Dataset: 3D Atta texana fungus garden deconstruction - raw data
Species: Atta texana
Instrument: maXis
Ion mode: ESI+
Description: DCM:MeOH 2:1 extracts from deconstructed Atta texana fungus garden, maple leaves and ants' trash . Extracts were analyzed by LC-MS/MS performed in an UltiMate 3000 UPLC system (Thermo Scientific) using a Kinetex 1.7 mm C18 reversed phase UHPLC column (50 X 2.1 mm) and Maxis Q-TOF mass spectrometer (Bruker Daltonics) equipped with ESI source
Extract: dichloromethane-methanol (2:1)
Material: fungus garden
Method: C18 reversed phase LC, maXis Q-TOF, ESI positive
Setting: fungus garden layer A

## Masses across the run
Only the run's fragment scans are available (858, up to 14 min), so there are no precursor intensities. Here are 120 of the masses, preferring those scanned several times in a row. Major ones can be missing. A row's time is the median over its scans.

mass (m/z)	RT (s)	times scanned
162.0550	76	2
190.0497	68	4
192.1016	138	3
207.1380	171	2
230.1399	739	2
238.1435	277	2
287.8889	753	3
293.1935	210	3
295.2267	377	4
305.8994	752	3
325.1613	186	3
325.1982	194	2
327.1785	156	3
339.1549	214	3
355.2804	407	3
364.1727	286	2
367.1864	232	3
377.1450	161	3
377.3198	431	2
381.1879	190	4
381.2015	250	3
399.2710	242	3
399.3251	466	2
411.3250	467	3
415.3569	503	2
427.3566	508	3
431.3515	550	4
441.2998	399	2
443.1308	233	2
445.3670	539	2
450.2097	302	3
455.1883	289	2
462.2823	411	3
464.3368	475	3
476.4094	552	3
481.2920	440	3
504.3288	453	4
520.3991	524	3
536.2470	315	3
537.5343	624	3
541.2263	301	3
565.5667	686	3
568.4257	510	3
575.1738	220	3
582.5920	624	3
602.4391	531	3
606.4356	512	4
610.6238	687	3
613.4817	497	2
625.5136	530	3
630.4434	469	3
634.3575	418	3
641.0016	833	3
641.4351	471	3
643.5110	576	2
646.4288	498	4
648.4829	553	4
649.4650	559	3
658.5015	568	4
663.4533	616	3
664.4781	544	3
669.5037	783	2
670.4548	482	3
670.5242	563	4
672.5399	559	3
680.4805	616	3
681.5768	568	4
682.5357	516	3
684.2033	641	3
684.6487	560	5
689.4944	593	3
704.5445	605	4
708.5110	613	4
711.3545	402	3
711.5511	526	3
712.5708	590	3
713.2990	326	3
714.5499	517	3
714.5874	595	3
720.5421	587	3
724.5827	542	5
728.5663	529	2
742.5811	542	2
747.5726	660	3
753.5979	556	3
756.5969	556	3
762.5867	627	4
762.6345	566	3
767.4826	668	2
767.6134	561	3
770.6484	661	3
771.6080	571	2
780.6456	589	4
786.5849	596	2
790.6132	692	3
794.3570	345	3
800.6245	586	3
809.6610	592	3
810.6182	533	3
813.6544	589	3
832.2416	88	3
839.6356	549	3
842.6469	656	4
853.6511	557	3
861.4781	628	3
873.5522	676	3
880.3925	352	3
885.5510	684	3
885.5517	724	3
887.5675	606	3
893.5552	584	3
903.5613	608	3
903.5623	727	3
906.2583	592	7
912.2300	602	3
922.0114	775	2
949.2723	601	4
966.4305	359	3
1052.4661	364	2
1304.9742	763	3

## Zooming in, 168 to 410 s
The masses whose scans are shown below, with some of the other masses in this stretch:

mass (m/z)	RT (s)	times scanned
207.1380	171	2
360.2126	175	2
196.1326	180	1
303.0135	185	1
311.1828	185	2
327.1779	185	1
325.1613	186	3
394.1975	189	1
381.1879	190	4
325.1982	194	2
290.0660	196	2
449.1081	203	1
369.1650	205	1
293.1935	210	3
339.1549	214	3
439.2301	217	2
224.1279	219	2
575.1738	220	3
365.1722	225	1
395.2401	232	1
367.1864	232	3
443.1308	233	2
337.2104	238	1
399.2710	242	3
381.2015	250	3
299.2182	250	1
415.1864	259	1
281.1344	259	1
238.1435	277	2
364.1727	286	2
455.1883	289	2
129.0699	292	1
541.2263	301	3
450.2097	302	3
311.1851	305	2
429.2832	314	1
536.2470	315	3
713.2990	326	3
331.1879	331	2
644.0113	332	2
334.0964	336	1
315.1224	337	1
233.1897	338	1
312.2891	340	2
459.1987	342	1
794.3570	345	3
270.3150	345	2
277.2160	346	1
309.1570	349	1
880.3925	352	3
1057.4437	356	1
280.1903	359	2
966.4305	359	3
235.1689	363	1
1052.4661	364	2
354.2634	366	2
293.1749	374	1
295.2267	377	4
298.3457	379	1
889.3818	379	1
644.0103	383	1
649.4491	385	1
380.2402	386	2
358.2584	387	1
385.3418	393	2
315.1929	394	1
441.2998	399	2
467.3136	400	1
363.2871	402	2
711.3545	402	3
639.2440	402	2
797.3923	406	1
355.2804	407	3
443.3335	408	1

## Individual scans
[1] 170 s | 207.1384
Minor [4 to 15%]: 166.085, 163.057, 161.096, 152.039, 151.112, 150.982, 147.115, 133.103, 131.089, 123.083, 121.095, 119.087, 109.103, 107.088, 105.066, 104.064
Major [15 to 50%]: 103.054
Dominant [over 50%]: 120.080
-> By mass alone: 151.112 C10H15O+, 103.054 C8H7+.

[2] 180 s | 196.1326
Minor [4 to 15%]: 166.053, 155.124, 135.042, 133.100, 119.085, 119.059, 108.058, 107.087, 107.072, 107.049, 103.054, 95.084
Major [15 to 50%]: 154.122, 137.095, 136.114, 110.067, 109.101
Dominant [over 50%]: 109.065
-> Ion formula C11H18NO2+; adduct and structure open. This scan alone may not settle the call. Estimated probability 0.97.
Peaks: 154.122 C9H16NO+ | 137.095 C9H13O+ | 119.085 C9H11+ | 109.101 C8H13+ | 109.065 C7H9O+ | 107.049 C7H7O+ | 103.054 C8H7+

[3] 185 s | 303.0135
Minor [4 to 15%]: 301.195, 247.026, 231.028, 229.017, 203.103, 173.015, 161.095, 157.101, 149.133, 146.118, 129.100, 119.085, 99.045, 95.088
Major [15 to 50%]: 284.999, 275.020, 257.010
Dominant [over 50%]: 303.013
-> No annotation.

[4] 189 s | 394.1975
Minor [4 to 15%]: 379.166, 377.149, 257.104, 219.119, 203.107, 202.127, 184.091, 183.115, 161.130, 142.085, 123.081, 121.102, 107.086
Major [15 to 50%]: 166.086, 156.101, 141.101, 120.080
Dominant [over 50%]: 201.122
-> Likely formula C19H27N3O6 ([M+H]+, ion C19H28N3O6+). Estimated probability 0.83.
Chance of each structure for C19H27N3O6 [M+H]+: Glu-Val-Phe, CC(C)C(NC(=O)C(N)CCC(=O)O)C(=O)NC(Cc1ccccc1)C(=O)O 0.07 | Asp-Ile-Phe, CCC(C)C(NC(=O)C(N)CC(=O)O)C(=O)NC(Cc1ccccc1)C(=O)O 0.05 | Asp-Leu-Phe, CC(C)CC(NC(=O)C(N)CC(=O)O)C(=O)NC(Cc1ccccc1)C(=O)O 0.05 | something else 0.83
Peaks: 203.107 C13H15O2+ | 166.086 C9H12NO2+ | 156.101 C8H14NO2+ | 142.085 C7H12NO2+ | 141.101 C7H13N2O+ | 123.081 C8H11O+ | 121.102 C9H13+ | 120.080 C8H10N+ | 107.086 C8H11+

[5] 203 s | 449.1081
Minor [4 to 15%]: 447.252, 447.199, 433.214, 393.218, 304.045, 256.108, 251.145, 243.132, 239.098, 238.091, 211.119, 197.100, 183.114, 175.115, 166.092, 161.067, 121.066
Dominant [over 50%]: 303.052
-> Ion formula C21H21O11+; adduct and structure open.

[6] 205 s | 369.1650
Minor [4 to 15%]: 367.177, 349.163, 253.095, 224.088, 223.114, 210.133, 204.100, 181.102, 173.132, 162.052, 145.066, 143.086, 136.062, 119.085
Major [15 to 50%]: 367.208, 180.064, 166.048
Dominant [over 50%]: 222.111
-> By mass alone: 143.086 C11H11+, 119.085 C9H11+.

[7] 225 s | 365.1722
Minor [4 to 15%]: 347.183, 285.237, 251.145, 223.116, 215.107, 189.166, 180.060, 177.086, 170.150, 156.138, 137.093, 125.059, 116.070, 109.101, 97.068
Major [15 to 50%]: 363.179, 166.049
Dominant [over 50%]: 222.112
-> Best ion formula, uncertain: C18H25N2O6+. This scan alone may not settle the call. Estimated probability 0.66.
Peaks: 222.112 C12H16NO3+ | 215.107 C14H15O2+ | 177.086 C6H13N2O4+ | 166.049 C8H8NO3+ | 156.138 C9H18NO+ | 137.093 C4H13N2O3+ | 125.059 C7H9O2+ | 116.070 C5H10NO2+ | 109.101 C8H13+

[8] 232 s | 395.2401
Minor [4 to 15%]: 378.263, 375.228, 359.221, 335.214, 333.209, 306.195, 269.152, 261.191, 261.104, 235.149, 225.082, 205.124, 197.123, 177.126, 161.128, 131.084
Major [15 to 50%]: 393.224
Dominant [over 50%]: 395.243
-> Neutral losses: 2 H2O to 359.221.

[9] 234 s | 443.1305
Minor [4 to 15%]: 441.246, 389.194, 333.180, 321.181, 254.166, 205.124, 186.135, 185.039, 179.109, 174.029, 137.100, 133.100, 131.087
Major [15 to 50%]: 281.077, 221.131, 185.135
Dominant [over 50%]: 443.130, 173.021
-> Best ion formula, uncertain: C21H24NaO9+. Estimated probability 0.83.
Peaks: 443.130 C21H24NaO9+ precursor | 281.077 C15H14NaO4+ | 254.166 C18H22O+• | 221.131 C17H17+ | 174.029 C8H7NaO3+• | 173.021 C8H6NaO3+

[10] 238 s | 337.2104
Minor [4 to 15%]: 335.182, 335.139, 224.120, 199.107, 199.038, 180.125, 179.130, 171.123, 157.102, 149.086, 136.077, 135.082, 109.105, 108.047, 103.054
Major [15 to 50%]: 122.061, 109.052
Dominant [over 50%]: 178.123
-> Best ion formula, uncertain: C18H29N2O4+. Estimated probability 0.57.
Peaks: 199.107 C9H15N2O3+ | 179.130 C11H17NO+• | 178.123 C11H16NO+ | 122.061 C7H8NO+ | 109.052 C6H7NO+• | 103.054 C8H7+

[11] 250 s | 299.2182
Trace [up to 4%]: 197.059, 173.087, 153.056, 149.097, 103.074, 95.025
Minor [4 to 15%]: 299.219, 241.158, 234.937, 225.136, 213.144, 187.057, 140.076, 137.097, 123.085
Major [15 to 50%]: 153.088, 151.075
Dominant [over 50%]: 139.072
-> Likely formula C13H26N6O2 ([M+H]+, ion C13H27N6O2+). This scan alone may not settle the call. Estimated probability 0.91.
Chance of each structure for C13H26N6O2 [M+H]+: 2-N,4-N-bis(butoxymethyl)-1,3,5-triazine-2,4,6-triamine, CCCCOCNc1nc(N)nc(NCOCCCC)n1 0.38 | 2-N,2-N-bis(butoxymethyl)-1,3,5-triazine-2,4,6-triamine, CCCCOCN(COCCCC)c1nc(N)nc(N)n1 0.20 | something else 0.42
Peaks: 299.219 C13H27N6O2+ precursor | 151.075 C9H11O2+ | 137.097 C9H13O+

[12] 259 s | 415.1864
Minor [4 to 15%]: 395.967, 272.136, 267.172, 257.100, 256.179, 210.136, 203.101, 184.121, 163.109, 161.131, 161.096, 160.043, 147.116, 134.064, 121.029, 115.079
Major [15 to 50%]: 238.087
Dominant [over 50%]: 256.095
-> Best ion formula, uncertain: C22H27N2O6+. Estimated probability 0.57.
Peaks: 256.095 C12H16O6+• | 238.087 C15H12NO2+ | 161.096 C11H13O+

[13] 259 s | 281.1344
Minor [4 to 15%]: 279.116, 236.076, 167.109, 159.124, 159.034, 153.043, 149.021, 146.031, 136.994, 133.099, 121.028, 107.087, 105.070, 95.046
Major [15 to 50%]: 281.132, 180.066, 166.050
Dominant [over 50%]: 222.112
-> By mass alone: 105.070 C8H9+.

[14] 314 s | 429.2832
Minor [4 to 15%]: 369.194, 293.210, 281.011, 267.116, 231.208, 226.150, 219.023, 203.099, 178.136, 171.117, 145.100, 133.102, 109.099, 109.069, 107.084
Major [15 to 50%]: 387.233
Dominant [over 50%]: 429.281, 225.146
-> By mass alone: 171.117 C13H15+.

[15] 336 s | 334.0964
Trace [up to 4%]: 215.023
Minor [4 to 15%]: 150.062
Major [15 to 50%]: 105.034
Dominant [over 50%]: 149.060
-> No annotation.

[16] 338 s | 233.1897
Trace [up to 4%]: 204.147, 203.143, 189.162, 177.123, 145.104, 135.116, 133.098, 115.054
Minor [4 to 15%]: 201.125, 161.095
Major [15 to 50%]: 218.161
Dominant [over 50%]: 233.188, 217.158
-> Ion formula C16H25O+; adduct and structure open. This scan alone may not settle the call. Estimated probability 0.96.
Peaks: 233.188 C16H25O+ precursor | 217.158 C15H21O+ | 161.095 C11H13O+

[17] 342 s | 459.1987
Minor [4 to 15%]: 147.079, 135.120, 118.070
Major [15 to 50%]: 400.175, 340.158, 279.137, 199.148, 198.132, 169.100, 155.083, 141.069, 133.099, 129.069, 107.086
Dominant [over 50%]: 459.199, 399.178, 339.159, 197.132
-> Best ion formula, uncertain: C23H32NaO8+. Estimated probability 0.90.
Peaks: 459.199 C23H32NaO8+ precursor | 399.178 C21H28NaO6+ | 339.159 C21H23O4+ | 279.137 C17H20NaO2+ | 199.148 C15H19+ | 197.132 C15H17+ | 169.100 C13H13+ | 141.069 C11H9+ | 129.069 C10H9+ | 107.086 C8H11+

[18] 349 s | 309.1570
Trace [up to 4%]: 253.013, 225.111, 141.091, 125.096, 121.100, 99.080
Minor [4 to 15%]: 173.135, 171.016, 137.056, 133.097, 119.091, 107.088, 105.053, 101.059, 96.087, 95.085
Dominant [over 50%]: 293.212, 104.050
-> Likely formula C17H22N2O2 ([M+Na]+, ion C17H22N2NaO2+). Another ion of the same compound would help confirm this. Estimated probability 0.80.
Peaks: 171.016 C7H4N2NaO2+ | 133.097 C5H13N2O2+ | 104.050 C7H6N+ | 95.085 C7H11+

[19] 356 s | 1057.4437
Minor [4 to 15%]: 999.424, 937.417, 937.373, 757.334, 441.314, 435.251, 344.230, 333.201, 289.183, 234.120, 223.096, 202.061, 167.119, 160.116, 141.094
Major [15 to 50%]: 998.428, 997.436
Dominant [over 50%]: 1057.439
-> Best ion formula, uncertain: C48H74NaO24+. This scan alone may not settle the call.

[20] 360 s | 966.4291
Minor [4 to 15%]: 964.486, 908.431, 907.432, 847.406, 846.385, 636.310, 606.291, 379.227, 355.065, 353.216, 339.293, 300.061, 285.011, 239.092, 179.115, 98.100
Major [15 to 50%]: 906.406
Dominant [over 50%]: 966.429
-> Neutral losses: C2H4O2 to 906.406.

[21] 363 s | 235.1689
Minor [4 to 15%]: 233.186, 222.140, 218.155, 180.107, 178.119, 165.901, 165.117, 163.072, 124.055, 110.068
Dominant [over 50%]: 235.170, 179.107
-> Likely 3,5-Ditert-butyl-4-hydroxybenzaldehyde, CC(C)(C)c1cc(C=O)cc(C(C)(C)C)c1O (C15H22O2, [M+H]+). This scan alone may not settle the call. Estimated probability 0.85.
Chance of each structure for C15H22O2 [M+H]+: 3,5-Ditert-butyl-4-hydroxybenzaldehyde, CC(C)(C)c1cc(C=O)cc(C(C)(C)C)c1O 0.85 | 3,5-Di-tert-butylsalicylaldehyde, CC(C)(C)c1cc(C=O)c(O)c(C(C)(C)C)c1 0.04 | something else 0.11
Peaks: 235.170 C15H23O2+ precursor | 179.107 C11H15O2+

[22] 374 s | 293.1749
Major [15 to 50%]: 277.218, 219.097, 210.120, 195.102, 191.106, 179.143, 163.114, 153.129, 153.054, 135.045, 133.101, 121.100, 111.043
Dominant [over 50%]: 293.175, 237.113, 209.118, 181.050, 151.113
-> Likely formula C17H24O4 ([M+H]+, ion C17H25O4+). Estimated probability 0.83.
Peaks: 293.175 C17H25O4+ precursor | 237.113 C13H17O4+ | 209.118 C12H17O3+ | 195.102 C11H15O3+ | 191.106 C12H15O2+ | 181.050 C9H9O4+ | 179.143 C12H19O+ | 153.054 C8H9O3+ | 133.101 C10H13+ | 111.043 C6H7O2+

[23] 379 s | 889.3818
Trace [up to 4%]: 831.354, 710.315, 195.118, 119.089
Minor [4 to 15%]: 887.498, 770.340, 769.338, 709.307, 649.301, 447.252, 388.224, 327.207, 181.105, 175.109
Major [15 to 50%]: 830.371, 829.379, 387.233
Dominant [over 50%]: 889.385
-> Best ion formula, uncertain: C43H62NaO18+. Estimated probability 0.58.
Peaks: 889.385 C43H62NaO18+ precursor | 769.338 C39H54NaO14+ | 649.301 C28H50NaO15+ | 387.233 C27H31O2+ | 175.109 C10H16NaO+

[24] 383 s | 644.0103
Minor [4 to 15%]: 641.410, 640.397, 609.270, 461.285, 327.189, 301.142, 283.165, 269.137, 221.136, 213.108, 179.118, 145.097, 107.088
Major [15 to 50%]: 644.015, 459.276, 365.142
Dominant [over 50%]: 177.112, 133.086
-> By mass alone: 145.097 C6H13N2O2+.

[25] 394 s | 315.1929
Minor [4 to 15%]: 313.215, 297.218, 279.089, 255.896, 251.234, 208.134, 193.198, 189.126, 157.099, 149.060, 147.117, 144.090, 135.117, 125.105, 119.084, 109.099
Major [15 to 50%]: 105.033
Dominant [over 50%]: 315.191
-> By mass alone: 147.117 C11H15+, 135.117 C10H15+.

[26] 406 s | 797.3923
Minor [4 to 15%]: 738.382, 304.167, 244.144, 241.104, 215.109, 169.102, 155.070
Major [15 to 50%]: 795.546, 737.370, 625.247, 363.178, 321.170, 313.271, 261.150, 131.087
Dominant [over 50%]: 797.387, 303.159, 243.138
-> Neutral losses: C2H4O2 to 737.370. By mass alone: 155.070 C8H11O3+.

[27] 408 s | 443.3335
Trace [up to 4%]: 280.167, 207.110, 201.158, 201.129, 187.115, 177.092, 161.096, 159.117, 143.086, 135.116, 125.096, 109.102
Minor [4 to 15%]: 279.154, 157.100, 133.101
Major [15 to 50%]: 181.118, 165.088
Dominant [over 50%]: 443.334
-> By mass alone: 159.117 C12H15+, 143.086 C11H11+, 135.116 C10H15+, 133.101 C10H13+, 125.096 C8H13O+.

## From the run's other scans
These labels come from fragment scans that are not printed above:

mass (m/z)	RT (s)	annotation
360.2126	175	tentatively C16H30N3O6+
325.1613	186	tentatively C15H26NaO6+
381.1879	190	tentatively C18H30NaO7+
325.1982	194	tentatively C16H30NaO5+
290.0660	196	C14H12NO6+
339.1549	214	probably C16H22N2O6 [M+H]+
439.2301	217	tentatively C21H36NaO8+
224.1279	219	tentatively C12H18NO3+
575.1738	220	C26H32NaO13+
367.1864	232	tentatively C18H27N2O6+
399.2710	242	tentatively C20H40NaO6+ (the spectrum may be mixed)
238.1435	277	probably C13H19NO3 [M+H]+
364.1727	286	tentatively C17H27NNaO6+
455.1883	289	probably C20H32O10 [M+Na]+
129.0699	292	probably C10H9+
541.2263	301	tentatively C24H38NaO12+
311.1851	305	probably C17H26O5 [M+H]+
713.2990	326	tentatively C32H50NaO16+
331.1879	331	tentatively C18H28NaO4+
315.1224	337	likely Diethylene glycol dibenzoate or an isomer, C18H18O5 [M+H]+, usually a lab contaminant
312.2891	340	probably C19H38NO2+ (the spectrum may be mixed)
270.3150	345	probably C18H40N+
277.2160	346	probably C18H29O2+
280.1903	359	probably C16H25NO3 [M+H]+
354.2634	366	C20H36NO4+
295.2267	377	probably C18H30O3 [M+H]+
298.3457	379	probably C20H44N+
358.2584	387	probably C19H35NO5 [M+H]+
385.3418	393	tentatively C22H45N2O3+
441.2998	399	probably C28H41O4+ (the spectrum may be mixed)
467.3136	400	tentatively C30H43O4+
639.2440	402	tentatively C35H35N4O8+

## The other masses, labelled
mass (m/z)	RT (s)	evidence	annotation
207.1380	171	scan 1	no label
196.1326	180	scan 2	probably C11H18NO2+
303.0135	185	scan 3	no label
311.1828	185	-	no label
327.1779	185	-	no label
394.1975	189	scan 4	probably C19H27N3O6 [M+H]+
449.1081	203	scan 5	probably C21H21O11+
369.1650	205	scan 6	no label
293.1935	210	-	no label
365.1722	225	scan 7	tentatively C18H25N2O6+
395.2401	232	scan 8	no label
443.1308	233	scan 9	tentatively C21H24NaO9+
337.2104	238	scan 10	tentatively C18H29N2O4+
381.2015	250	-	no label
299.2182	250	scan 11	probably C13H26N6O2 [M+H]+
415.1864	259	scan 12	tentatively C22H27N2O6+
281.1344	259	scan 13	no label
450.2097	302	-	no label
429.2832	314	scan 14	no label
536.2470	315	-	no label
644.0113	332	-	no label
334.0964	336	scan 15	no label
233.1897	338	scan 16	probably C16H25O+
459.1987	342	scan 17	tentatively C23H32NaO8+
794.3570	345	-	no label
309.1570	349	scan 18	probably C17H22N2O2 [M+Na]+
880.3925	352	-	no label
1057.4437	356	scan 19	tentatively C48H74NaO24+
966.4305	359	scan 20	no label
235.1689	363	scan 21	likely 3,5-Ditert-butyl-4-hydroxybenzaldehyde, C15H22O2 [M+H]+, usually a lab contaminant
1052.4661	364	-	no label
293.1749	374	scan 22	probably C17H24O4 [M+H]+
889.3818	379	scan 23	tentatively C43H62NaO18+
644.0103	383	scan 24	no label
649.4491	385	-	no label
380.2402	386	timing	probably [M+Na]+ of the molecule that gives 358.2584 (C19H35NO5)
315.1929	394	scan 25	no label
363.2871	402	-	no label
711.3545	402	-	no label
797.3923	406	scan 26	no label
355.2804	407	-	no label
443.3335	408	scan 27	no label

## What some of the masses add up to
- At 387 s, 2 masses probably come from one molecule, C19H35NO5: 358.2584 [M+H]+ and 380.2402 [M+Na]+.